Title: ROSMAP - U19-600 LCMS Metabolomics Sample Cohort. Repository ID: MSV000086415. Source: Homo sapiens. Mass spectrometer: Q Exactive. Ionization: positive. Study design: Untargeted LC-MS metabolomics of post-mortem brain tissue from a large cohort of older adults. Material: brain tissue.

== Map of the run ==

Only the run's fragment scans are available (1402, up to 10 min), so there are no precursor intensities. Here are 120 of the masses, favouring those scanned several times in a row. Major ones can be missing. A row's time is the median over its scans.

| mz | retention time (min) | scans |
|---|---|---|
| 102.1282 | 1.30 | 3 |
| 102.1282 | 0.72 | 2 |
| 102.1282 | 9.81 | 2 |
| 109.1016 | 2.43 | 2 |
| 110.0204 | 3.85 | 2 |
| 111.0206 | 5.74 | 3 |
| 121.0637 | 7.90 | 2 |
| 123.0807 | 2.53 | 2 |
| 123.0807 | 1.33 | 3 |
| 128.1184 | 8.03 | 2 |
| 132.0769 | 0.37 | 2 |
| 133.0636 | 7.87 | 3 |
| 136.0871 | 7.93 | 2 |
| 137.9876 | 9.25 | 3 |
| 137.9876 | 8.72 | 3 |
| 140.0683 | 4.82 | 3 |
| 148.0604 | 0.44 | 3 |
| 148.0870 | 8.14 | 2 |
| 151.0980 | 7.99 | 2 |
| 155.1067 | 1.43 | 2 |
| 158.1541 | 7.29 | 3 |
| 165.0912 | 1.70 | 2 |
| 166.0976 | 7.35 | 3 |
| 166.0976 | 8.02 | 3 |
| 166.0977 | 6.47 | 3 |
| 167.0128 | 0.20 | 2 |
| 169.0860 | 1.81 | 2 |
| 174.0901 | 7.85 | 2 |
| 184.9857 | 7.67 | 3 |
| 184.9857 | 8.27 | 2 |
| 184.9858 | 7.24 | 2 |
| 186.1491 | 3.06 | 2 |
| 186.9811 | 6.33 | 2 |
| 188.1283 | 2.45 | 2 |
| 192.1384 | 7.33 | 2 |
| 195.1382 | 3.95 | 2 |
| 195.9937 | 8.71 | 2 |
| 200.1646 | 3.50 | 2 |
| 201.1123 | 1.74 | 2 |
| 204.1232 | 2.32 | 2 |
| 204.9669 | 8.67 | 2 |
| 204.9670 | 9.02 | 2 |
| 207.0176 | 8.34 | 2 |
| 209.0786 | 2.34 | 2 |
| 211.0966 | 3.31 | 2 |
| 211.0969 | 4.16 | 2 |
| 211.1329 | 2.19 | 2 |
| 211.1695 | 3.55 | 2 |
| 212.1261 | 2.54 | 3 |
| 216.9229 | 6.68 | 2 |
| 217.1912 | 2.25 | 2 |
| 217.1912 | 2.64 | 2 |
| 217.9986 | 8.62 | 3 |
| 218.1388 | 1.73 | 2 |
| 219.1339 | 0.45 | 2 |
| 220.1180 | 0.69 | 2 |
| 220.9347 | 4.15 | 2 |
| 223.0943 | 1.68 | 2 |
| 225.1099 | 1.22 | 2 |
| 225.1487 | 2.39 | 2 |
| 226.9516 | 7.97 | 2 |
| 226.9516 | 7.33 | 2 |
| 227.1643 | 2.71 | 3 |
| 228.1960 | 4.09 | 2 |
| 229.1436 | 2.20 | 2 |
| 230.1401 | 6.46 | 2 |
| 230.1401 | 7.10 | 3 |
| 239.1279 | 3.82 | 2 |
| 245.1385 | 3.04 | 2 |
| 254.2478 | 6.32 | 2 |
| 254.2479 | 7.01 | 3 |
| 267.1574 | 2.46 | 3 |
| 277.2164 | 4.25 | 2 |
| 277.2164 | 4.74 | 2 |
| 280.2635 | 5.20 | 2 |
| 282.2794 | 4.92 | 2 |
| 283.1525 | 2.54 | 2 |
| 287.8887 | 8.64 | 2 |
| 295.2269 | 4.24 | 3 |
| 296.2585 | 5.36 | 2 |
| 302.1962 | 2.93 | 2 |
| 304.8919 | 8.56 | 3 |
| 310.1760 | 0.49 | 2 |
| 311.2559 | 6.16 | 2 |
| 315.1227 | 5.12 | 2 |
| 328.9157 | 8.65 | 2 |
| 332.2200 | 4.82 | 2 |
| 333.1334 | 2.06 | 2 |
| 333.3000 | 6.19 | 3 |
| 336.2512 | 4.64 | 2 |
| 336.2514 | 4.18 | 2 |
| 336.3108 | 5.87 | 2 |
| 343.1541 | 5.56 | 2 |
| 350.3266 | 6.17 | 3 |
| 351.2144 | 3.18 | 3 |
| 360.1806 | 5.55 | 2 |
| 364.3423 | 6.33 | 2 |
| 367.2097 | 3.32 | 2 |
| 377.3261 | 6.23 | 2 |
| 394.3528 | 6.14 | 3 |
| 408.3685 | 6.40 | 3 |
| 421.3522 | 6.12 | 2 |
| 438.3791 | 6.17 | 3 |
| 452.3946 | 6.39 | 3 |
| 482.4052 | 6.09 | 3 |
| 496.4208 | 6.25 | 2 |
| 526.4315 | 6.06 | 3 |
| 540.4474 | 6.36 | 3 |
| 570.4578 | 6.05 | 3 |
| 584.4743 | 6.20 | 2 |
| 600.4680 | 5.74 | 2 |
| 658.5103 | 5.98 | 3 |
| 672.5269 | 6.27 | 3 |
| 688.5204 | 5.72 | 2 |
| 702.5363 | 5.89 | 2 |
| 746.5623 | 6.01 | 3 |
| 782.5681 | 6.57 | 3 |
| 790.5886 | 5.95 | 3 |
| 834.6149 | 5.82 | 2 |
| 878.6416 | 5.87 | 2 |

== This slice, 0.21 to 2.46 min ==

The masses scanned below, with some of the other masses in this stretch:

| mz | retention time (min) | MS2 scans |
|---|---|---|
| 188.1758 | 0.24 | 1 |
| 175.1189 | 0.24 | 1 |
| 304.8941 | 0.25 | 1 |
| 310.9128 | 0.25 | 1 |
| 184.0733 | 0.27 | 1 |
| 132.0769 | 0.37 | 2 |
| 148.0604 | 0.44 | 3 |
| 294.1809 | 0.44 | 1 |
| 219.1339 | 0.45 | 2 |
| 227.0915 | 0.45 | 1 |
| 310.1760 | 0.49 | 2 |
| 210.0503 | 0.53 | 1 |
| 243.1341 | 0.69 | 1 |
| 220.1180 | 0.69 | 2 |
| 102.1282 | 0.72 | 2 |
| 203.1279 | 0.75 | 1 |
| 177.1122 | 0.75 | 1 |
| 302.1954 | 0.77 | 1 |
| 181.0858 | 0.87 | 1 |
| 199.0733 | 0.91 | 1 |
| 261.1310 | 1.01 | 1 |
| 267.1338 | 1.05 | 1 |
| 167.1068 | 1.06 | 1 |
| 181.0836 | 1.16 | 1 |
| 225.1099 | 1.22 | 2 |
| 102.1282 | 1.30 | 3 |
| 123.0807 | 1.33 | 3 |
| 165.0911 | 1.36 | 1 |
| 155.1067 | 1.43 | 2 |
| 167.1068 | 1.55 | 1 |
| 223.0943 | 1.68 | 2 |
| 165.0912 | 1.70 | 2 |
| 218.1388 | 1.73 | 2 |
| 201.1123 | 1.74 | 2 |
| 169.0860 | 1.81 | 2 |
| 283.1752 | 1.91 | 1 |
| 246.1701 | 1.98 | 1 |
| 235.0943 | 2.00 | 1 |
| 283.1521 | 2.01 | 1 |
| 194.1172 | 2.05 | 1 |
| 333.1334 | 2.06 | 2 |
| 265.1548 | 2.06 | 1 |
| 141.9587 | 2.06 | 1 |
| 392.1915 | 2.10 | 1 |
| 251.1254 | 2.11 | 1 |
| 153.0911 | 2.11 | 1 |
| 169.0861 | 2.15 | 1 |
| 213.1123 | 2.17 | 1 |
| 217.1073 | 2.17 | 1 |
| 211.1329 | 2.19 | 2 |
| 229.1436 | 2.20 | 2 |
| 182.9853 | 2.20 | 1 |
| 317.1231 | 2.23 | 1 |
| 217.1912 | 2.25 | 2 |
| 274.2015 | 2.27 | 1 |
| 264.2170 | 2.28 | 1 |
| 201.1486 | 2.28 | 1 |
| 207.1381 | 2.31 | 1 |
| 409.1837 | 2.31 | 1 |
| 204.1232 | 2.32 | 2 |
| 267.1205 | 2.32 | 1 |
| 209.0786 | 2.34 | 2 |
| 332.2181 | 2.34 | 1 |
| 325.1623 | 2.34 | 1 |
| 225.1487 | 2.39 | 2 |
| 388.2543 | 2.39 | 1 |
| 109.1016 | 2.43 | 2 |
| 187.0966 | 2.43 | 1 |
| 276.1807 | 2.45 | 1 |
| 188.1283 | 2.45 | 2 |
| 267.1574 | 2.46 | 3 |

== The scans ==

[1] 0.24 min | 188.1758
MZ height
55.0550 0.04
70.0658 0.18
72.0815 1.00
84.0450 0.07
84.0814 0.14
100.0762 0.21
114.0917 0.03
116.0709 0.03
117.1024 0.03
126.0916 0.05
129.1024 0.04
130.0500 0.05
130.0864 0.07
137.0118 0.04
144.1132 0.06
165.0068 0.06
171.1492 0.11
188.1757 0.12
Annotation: Tentatively N1-Acetylspermidine, CC(=O)NCCCNCCCCN (C9H21N3O, [M+H]+). Class: Carboximidic acids and derivatives.
Candidates for C9H21N3O [M+H]+, with the chance of each: N1-Acetylspermidine, CC(=O)NCCCNCCCCN: 0.59; N8-Acetylspermidine, CC(=O)NCCCCNCCCN: 0.03; something else: 0.38
Peak assignments: 55.0550 = C4H7+; 70.0658 = C4H8N+; 72.0815 = C4H10N+; 84.0450 = C4H6NO+; 84.0814 = C5H10N+; 100.0762 = C5H10NO+ (loss of C4H12N2); 144.1132 = C6H14N3O+ (loss of C3H8); 171.1492 = C9H19N2O+ (loss of NH3); 188.1757 = C9H22N3O+ (precursor)

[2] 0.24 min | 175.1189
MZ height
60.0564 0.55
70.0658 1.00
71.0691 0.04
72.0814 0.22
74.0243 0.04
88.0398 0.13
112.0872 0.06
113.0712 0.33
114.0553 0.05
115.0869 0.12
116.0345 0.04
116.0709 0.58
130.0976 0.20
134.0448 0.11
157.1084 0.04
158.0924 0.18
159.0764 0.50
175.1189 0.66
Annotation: Likely Arginine, NC(N)=NCCCC(N)C(=O)O (C6H14N4O2, [M+H]+). Class: Carboxylic acids and derivatives.
Candidates for C6H14N4O2 [M+H]+, with the chance of each: Arginine, NC(N)=NCCCC(N)C(=O)O: 0.81; something else: 0.19
Peak assignments: 70.0658 = C4H8N+; 72.0814 = C4H10N+; 88.0398 = C3H6NO2+ (loss of C3H9N3); 112.0872 = C5H10N3+ (loss of CH5NO2); 113.0712 = C5H9N2O+ (loss of CH6N2O); 114.0553 = C5H8NO2+ (loss of CH7N3); 115.0869 = C5H11N2O+ (loss of CH4N2O); 116.0709 = C5H10NO2+ (loss of CH5N3); 130.0976 = C5H12N3O+ (loss of CH3NO); 157.1084 = C6H13N4O+ (loss of H2O); 158.0924 = C6H12N3O2+ (loss of NH3); 175.1189 = C6H15N4O2+ (precursor)

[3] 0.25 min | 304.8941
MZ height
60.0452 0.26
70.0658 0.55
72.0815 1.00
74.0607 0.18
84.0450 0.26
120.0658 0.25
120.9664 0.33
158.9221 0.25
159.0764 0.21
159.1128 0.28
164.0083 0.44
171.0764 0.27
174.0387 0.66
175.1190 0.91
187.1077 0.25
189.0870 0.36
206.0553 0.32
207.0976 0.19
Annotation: Likely inorganic or metal-containing ion. This scan alone may not settle the call.

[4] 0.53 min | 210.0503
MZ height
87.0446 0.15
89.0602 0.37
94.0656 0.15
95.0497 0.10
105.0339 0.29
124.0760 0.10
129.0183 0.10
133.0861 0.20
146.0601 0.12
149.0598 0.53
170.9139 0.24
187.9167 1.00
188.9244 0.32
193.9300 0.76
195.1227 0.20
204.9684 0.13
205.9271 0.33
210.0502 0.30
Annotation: Fragments with one fitting formula: 129.0183 C5H5O4+, 89.0602 C4H9O2+, 87.0446 C4H7O2+. Commonly read as 89.0602 (polyethylene glycol unit), though other structures fit. Formula: undetermined. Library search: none.

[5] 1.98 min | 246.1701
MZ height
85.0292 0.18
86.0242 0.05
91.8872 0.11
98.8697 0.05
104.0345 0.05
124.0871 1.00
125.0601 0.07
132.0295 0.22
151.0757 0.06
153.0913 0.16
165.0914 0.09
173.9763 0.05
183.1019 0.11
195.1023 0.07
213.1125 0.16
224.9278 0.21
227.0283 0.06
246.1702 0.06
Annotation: The ion is C12H24NO4+. This scan alone may not settle the call.

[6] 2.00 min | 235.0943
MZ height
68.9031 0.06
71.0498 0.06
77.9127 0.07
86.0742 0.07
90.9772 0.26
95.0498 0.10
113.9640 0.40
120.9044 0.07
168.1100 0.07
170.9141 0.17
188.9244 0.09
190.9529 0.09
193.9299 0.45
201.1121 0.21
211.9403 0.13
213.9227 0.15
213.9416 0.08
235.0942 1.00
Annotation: Ion formula probably C11H16NaO4+. This ion alone may not settle the call. Some main peaks are unassigned, so the spectrum may be mixed.

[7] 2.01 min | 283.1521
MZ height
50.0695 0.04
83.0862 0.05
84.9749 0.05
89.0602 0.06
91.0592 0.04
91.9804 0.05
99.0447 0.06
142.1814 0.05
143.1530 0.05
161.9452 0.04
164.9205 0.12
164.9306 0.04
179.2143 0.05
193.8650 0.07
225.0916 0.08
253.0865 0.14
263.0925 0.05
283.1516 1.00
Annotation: Ion formula probably C13H24NaO5+. This scan alone may not settle the call.

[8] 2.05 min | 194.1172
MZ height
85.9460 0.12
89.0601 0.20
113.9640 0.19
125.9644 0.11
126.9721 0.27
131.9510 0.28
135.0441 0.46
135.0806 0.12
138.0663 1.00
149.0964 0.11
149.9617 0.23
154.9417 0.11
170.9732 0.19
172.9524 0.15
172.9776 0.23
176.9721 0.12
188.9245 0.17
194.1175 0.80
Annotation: Ion formula probably C11H16NO2+. This scan alone may not settle the call.

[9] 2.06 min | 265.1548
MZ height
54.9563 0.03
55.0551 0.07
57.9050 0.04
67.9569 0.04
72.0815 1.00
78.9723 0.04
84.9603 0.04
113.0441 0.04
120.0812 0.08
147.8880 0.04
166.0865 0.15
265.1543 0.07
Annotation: [M+H]+ of C14H20N2O3; probably Valylphenylalanine, CC(C)C(N)C(=O)NC(Cc1ccccc1)C(=O)O or a near isomer. Class: Carboxylic acids and derivatives.
Peak assignments: 55.0551 = C4H7+; 72.0815 = C4H10N+; 120.0812 = C8H10N+; 166.0865 = C9H12NO2+ (loss of C5H9NO); 265.1543 = C14H21N2O3+ (precursor)

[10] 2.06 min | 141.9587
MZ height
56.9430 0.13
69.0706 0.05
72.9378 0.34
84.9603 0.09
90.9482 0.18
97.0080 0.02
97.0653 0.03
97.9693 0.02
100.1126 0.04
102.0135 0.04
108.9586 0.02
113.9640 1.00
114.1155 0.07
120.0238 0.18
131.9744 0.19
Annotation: Likely inorganic or metal-containing ion.

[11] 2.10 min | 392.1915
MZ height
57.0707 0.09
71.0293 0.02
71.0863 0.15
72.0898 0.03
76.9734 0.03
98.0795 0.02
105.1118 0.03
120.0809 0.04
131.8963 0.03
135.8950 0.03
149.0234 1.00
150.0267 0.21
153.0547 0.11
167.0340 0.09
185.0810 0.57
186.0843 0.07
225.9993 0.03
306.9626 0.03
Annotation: Ion formula probably C17H30NO9+.
Peak assignments: 57.0707 = C4H9+; 71.0863 = C5H11+; 149.0234 = C8H5O3+; 153.0547 = C8H9O3+; 167.0340 = C8H7O4+; 185.0810 = C9H13O4+

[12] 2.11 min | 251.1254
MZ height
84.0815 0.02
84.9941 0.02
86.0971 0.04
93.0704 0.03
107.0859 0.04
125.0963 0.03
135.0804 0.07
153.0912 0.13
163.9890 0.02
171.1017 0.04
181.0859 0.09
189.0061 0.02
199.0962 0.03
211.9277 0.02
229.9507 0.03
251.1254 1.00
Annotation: Fragments with one fitting formula: 171.1017 C9H15O3+, 125.0963 C8H13O+, 107.0859 C8H11+, 93.0704 C7H9+, 86.0971 C5H12N+, 84.0815 C5H10N+. Commonly read as 86.0971 (leucine or isoleucine immonium), 84.0815 (lysine or pipecolate immonium), though other structures fit. Formula: undetermined. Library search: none.

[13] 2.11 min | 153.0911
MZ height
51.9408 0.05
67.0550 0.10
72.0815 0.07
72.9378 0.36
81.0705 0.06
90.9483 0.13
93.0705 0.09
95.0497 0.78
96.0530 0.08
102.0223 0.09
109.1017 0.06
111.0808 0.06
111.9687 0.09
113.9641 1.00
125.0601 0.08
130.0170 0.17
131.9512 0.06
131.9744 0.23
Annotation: Likely formula C9H12O2 ([M+H]+, ion C9H13O2+). Some main peaks are unassigned, so the spectrum may be mixed.

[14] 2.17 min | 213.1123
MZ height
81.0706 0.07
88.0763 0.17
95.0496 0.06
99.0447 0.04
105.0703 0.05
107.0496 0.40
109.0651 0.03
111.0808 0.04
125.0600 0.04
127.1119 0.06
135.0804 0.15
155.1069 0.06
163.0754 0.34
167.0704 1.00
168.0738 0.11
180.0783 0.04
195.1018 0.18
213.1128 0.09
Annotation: Tentatively 4-(3-hydroxypropyl)-2,6-dimethoxyphenol, COc1cc(CCCO)cc(OC)c1O (C11H16O4, [M+H]+). Class: Phenols.
Candidates for C11H16O4 [M+H]+, with the chance of each: 4-(3-hydroxypropyl)-2,6-dimethoxyphenol, COc1cc(CCCO)cc(OC)c1O: 0.67; something else: 0.33
Peak assignments: 81.0706 = C6H9+; 95.0496 = C6H7O+; 105.0703 = C8H9+; 107.0496 = C7H7O+; 127.1119 = C8H15O+ (loss of C3H2O3); 135.0804 = C9H11O+ (loss of C2H6O3); 155.1069 = C9H15O2+ (loss of C2H2O2); 163.0754 = C10H11O2+; 167.0704 = C9H11O3+ (loss of C2H6O); 195.1018 = C11H15O3+ (loss of H2O); 213.1128 = C11H17O4+ (precursor)

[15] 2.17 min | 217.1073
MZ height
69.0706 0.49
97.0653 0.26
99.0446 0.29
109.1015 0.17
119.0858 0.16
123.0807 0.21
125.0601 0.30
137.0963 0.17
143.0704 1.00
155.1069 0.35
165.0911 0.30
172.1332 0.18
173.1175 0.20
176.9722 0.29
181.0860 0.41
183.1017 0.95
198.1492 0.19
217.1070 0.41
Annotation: Likely formula C10H16O5 ([M+H]+, ion C10H17O5+).
Peak assignments: 69.0706 = C5H9+; 97.0653 = C6H9O+; 99.0446 = C5H7O2+; 109.1015 = C8H13+; 119.0858 = C9H11+; 123.0807 = C8H11O+ (loss of C2H6O4); 125.0601 = C7H9O2+ (loss of C3H8O3); 137.0963 = C9H13O+ (loss of CH4O4); 143.0704 = C7H11O3+ (loss of C3H6O2); 155.1069 = C9H15O2+ (loss of CH2O3); 173.1175 = C9H17O3+ (loss of CO2); 181.0860 = C10H13O3+ (loss of 2 H2O); 217.1070 = C10H17O5+ (precursor)

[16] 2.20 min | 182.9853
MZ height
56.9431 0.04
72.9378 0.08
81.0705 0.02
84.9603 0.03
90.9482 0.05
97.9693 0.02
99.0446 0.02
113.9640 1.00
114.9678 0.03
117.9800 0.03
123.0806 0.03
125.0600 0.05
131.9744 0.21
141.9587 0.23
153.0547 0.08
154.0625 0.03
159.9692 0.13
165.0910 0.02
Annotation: Likely inorganic or metal-containing ion.

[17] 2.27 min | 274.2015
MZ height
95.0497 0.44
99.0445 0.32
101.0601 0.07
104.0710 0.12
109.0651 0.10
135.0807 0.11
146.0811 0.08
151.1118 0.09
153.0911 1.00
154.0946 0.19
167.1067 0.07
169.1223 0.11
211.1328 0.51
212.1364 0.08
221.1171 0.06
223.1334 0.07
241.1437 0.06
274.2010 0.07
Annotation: Ion formula probably C14H28NO4+.
Peak assignments: 95.0497 = C6H7O+; 99.0445 = C5H7O2+; 101.0601 = C5H9O2+; 109.0651 = C7H9O+; 135.0807 = C9H11O+; 169.1223 = C10H17O2+; 211.1328 = C12H19O3+; 274.2010 = C14H28NO4+ (precursor)

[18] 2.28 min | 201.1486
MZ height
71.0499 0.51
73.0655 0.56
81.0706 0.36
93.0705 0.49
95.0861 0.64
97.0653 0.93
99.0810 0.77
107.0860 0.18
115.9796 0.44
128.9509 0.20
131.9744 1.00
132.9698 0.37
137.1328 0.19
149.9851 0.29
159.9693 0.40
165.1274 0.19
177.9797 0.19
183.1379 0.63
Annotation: Losses from the precursor: H2O to 183.1379, 2 H2O to 165.1274, CH2O2 + H2O to 137.1328. Fragments with one fitting formula: 137.1328 C10H17+, 99.0810 C6H11O+, 97.0653 C6H9O+, 95.0861 C7H11+, 81.0706 C6H9+. Formula: undetermined. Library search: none.

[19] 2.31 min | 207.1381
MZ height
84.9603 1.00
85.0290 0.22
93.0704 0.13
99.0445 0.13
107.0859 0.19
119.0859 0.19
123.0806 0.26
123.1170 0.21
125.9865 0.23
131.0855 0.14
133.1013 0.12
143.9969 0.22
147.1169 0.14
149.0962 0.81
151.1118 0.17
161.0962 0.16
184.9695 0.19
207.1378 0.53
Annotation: Likely formula C13H18O2 ([M+H]+, ion C13H19O2+).
Candidates for C13H18O2 [M+H]+, with the chance of each: 3,5,5-trimethyl-4-[(E)-3-oxobut-1-enyl]cyclohex-3-en-1-one, CC(=O)C=CC1=C(C)CC(=O)CC1(C)C: 0.07; 4-Oxo-b-ionone, CC(=O)C=CC1=C(C)C(=O)CCC1(C)C: 0.03; something else: 0.90
Peak assignments: 85.0290 = C4H5O2+; 93.0704 = C7H9+; 99.0445 = C5H7O2+; 107.0859 = C8H11+; 119.0859 = C9H11+ (loss of C4H8O2); 123.0806 = C8H11O+ (loss of C5H8O); 123.1170 = C9H15+ (loss of C4H4O2); 131.0855 = C10H11+ (loss of C3H8O2); 133.1013 = C10H13+ (loss of C3H6O2); 147.1169 = C11H15+ (loss of C2H4O2); 149.0962 = C10H13O+ (loss of C3H6O); 151.1118 = C10H15O+ (loss of C3H4O); 161.0962 = C11H13O+ (loss of C2H6O); 207.1378 = C13H19O2+ (precursor)

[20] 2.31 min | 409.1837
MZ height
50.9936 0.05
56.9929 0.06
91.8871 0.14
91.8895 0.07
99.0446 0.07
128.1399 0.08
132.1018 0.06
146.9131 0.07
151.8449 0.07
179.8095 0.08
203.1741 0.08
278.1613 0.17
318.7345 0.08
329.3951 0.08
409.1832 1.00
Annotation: The ion is C19H30NaO8+. This ion alone may not settle the call.

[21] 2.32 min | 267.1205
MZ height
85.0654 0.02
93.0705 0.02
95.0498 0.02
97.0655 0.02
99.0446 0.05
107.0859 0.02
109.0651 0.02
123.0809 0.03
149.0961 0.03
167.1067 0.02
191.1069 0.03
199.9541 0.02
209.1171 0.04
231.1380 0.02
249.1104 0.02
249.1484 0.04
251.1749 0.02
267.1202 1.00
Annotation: Likely formula C12H20O5 ([M+Na]+, ion C12H20NaO5+). This scan alone may not settle the call.
Peak assignments: 85.0654 = C5H9O+; 93.0705 = C7H9+; 95.0498 = C6H7O+; 97.0655 = C6H9O+; 99.0446 = C5H7O2+; 107.0859 = C8H11+; 109.0651 = C7H9O+; 123.0809 = C8H11O+; 149.0961 = C10H13O+; 167.1067 = C10H15O2+; 191.1069 = C12H15O2+; 209.1171 = C12H17O3+; 249.1104 = C12H18NaO4+ (loss of H2O); 267.1202 = C12H20NaO5+ (precursor)

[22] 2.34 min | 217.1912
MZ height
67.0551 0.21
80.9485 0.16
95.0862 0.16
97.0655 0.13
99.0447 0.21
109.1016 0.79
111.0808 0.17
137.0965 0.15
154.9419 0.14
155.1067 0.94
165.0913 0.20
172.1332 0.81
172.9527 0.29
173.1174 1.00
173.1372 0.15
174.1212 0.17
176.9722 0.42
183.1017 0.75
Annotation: Ion formula probably C11H25N2O2+. Some main peaks are unassigned, so the spectrum may be mixed.

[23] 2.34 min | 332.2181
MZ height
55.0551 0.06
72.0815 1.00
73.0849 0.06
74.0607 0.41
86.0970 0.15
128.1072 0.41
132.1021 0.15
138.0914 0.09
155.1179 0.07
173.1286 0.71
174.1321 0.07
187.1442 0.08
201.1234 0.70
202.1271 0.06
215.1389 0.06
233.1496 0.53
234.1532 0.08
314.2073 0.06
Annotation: Likely formula C15H29N3O5 ([M+H]+, ion C15H30N3O5+). Class: Polypeptides.
Candidates for C15H29N3O5 [M+H]+, with the chance of each: Val-Thr-Leu, CC(C)CC(NC(=O)C(NC(=O)C(N)C(C)C)C(C)O)C(=O)O: 0.16; Val-Thr-Ile, CCC(C)C(NC(=O)C(NC(=O)C(N)C(C)C)C(C)O)C(=O)O: 0.06; something else: 0.78
Peak assignments: 55.0551 = C4H7+; 72.0815 = C4H10N+; 74.0607 = C3H8NO+; 86.0970 = C5H12N+; 128.1072 = C7H14NO+; 132.1021 = C6H14NO2+; 138.0914 = C8H12NO+; 155.1179 = C8H15N2O+; 173.1286 = C8H17N2O2+; 187.1442 = C9H19N2O2+; 201.1234 = C9H17N2O3+; 215.1389 = C10H19N2O3+; 233.1496 = C10H21N2O4+ (loss of C5H9NO)

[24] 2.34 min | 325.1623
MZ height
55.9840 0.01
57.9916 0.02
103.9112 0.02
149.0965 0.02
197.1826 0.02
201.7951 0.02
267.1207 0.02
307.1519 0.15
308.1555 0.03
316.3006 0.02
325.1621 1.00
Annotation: The ion is C15H26NaO6+.
Peak assignments: 149.0965 = C10H13O+; 267.1207 = C12H20NaO5+ (loss of C3H6O); 307.1519 = C15H24NaO5+ (loss of H2O); 325.1621 = C15H26NaO6+ (precursor)

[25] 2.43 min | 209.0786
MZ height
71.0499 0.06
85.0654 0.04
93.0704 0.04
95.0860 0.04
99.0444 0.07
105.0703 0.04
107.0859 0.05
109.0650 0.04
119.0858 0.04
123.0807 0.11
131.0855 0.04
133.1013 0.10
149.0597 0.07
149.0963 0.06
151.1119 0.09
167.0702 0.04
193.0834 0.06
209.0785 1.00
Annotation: Fragments with one fitting formula: 123.0807 C8H11O+, 109.0650 C7H9O+, 107.0859 C8H11+, 99.0444 C5H7O2+, 95.0860 C7H11+, 93.0704 C7H9+, 85.0654 C5H9O+. Formula: undetermined. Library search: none.

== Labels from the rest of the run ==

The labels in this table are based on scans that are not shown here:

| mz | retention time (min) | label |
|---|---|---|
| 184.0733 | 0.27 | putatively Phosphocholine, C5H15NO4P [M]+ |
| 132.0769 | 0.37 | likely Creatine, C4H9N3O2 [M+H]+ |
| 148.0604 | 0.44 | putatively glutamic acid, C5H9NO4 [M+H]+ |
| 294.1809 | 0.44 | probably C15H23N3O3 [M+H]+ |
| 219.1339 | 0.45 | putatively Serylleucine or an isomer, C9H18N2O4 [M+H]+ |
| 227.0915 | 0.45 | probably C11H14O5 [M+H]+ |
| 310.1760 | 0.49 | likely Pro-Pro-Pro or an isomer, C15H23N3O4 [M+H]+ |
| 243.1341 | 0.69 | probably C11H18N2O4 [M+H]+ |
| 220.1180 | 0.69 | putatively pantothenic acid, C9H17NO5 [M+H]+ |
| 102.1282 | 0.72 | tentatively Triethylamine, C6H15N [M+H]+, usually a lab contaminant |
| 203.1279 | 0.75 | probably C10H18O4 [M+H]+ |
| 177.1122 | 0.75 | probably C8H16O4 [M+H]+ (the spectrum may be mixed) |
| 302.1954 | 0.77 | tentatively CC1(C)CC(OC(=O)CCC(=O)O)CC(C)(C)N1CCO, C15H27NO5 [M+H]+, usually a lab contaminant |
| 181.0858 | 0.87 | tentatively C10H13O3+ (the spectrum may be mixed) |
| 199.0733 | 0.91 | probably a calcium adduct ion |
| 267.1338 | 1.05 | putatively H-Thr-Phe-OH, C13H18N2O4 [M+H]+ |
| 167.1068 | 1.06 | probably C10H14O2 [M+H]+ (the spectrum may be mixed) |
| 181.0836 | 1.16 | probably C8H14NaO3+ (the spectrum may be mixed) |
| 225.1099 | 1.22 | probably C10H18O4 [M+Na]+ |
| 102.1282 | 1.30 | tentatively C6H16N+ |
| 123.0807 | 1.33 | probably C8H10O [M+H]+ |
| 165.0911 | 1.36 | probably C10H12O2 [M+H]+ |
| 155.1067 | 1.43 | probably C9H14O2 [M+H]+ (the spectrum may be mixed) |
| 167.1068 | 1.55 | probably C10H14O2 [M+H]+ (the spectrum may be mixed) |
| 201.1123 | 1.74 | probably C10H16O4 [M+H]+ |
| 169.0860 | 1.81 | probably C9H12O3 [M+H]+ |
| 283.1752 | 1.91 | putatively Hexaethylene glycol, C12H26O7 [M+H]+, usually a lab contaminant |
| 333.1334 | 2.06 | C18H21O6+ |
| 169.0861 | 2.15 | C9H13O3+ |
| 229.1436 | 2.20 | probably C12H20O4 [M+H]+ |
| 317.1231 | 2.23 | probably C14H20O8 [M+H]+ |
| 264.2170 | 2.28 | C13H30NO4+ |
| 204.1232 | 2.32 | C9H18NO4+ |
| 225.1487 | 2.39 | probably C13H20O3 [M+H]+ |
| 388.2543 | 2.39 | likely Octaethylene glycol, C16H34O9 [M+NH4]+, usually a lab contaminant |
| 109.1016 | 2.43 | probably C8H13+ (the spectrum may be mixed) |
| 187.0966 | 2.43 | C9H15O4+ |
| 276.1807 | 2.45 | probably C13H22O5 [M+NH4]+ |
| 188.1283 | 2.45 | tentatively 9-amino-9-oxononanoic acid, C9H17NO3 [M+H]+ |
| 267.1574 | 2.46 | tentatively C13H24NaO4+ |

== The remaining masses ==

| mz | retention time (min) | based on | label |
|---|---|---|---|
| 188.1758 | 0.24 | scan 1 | tentatively N1-Acetylspermidine, C9H21N3O [M+H]+ |
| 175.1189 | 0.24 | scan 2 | likely Arginine, C6H14N4O2 [M+H]+ |
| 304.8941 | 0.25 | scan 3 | probably an inorganic or metal-containing ion |
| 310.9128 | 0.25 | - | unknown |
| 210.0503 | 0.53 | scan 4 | unknown |
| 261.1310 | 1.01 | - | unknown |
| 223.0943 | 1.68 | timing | probably [M+Na]+ of the molecule that gives 201.1123 (C10H16O4) |
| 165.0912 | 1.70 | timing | probably [M+H-2H2O]+ of the molecule that gives 201.1123 (C10H16O4) |
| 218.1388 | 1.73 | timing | probably [M+NH4]+ of the molecule that gives 201.1123 (C10H16O4) |
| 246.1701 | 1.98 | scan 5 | probably C12H24NO4+ |
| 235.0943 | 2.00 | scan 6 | tentatively C11H16NaO4+ (the spectrum may be mixed) |
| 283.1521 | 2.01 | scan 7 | tentatively C13H24NaO5+ |
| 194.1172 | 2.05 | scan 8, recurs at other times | tentatively C11H16NO2+ (perhaps background, or a peak's tail) |
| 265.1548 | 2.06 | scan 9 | likely Valylphenylalanine or an isomer, C14H20N2O3 [M+H]+ |
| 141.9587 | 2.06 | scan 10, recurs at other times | probably an inorganic or metal-containing ion (perhaps background, or a peak's tail) |
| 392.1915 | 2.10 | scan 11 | tentatively C17H30NO9+ |
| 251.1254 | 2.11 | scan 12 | unknown |
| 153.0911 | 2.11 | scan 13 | probably C9H12O2 [M+H]+ (the spectrum may be mixed) |
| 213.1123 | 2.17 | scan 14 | tentatively 4-(3-hydroxypropyl)-2,6-dimethoxyphenol, C11H16O4 [M+H]+ |
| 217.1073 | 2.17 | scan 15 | probably C10H16O5 [M+H]+ |
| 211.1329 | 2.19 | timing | probably [M+H-H2O]+ of the molecule that gives 229.1436 (C12H20O4) |
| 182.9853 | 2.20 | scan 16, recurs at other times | probably an inorganic or metal-containing ion (perhaps background, or a peak's tail) |
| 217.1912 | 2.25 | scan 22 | tentatively C11H25N2O2+ (the spectrum may be mixed) |
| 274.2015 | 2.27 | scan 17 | tentatively C14H28NO4+ |
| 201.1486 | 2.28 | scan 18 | unknown |
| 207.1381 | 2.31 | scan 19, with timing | probably [M+H-H2O]+ of the molecule that gives 225.1487 (C13H20O3) |
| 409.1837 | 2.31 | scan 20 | probably C19H30NaO8+ |
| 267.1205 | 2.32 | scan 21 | probably C12H20O5 [M+Na]+ |
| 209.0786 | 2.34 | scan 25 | unknown |
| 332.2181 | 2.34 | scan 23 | probably C15H29N3O5 [M+H]+ |
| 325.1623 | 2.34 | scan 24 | C15H26NaO6+ |

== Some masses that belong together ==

- At 1.74 min, 4 masses probably come from one molecule, C10H16O4: 201.1123 [M+H]+, 223.0943 [M+Na]+, 218.1388 [M+NH4]+ and 165.0912 [M+H-2H2O]+.
- At 2.20 min, 2 masses probably come from one molecule, C12H20O4: 229.1436 [M+H]+ and 211.1329 [M+H-H2O]+.
- At 2.39 min, 2 masses probably come from one molecule, C13H20O3: 225.1487 [M+H]+ and 207.1381 [M+H-H2O]+.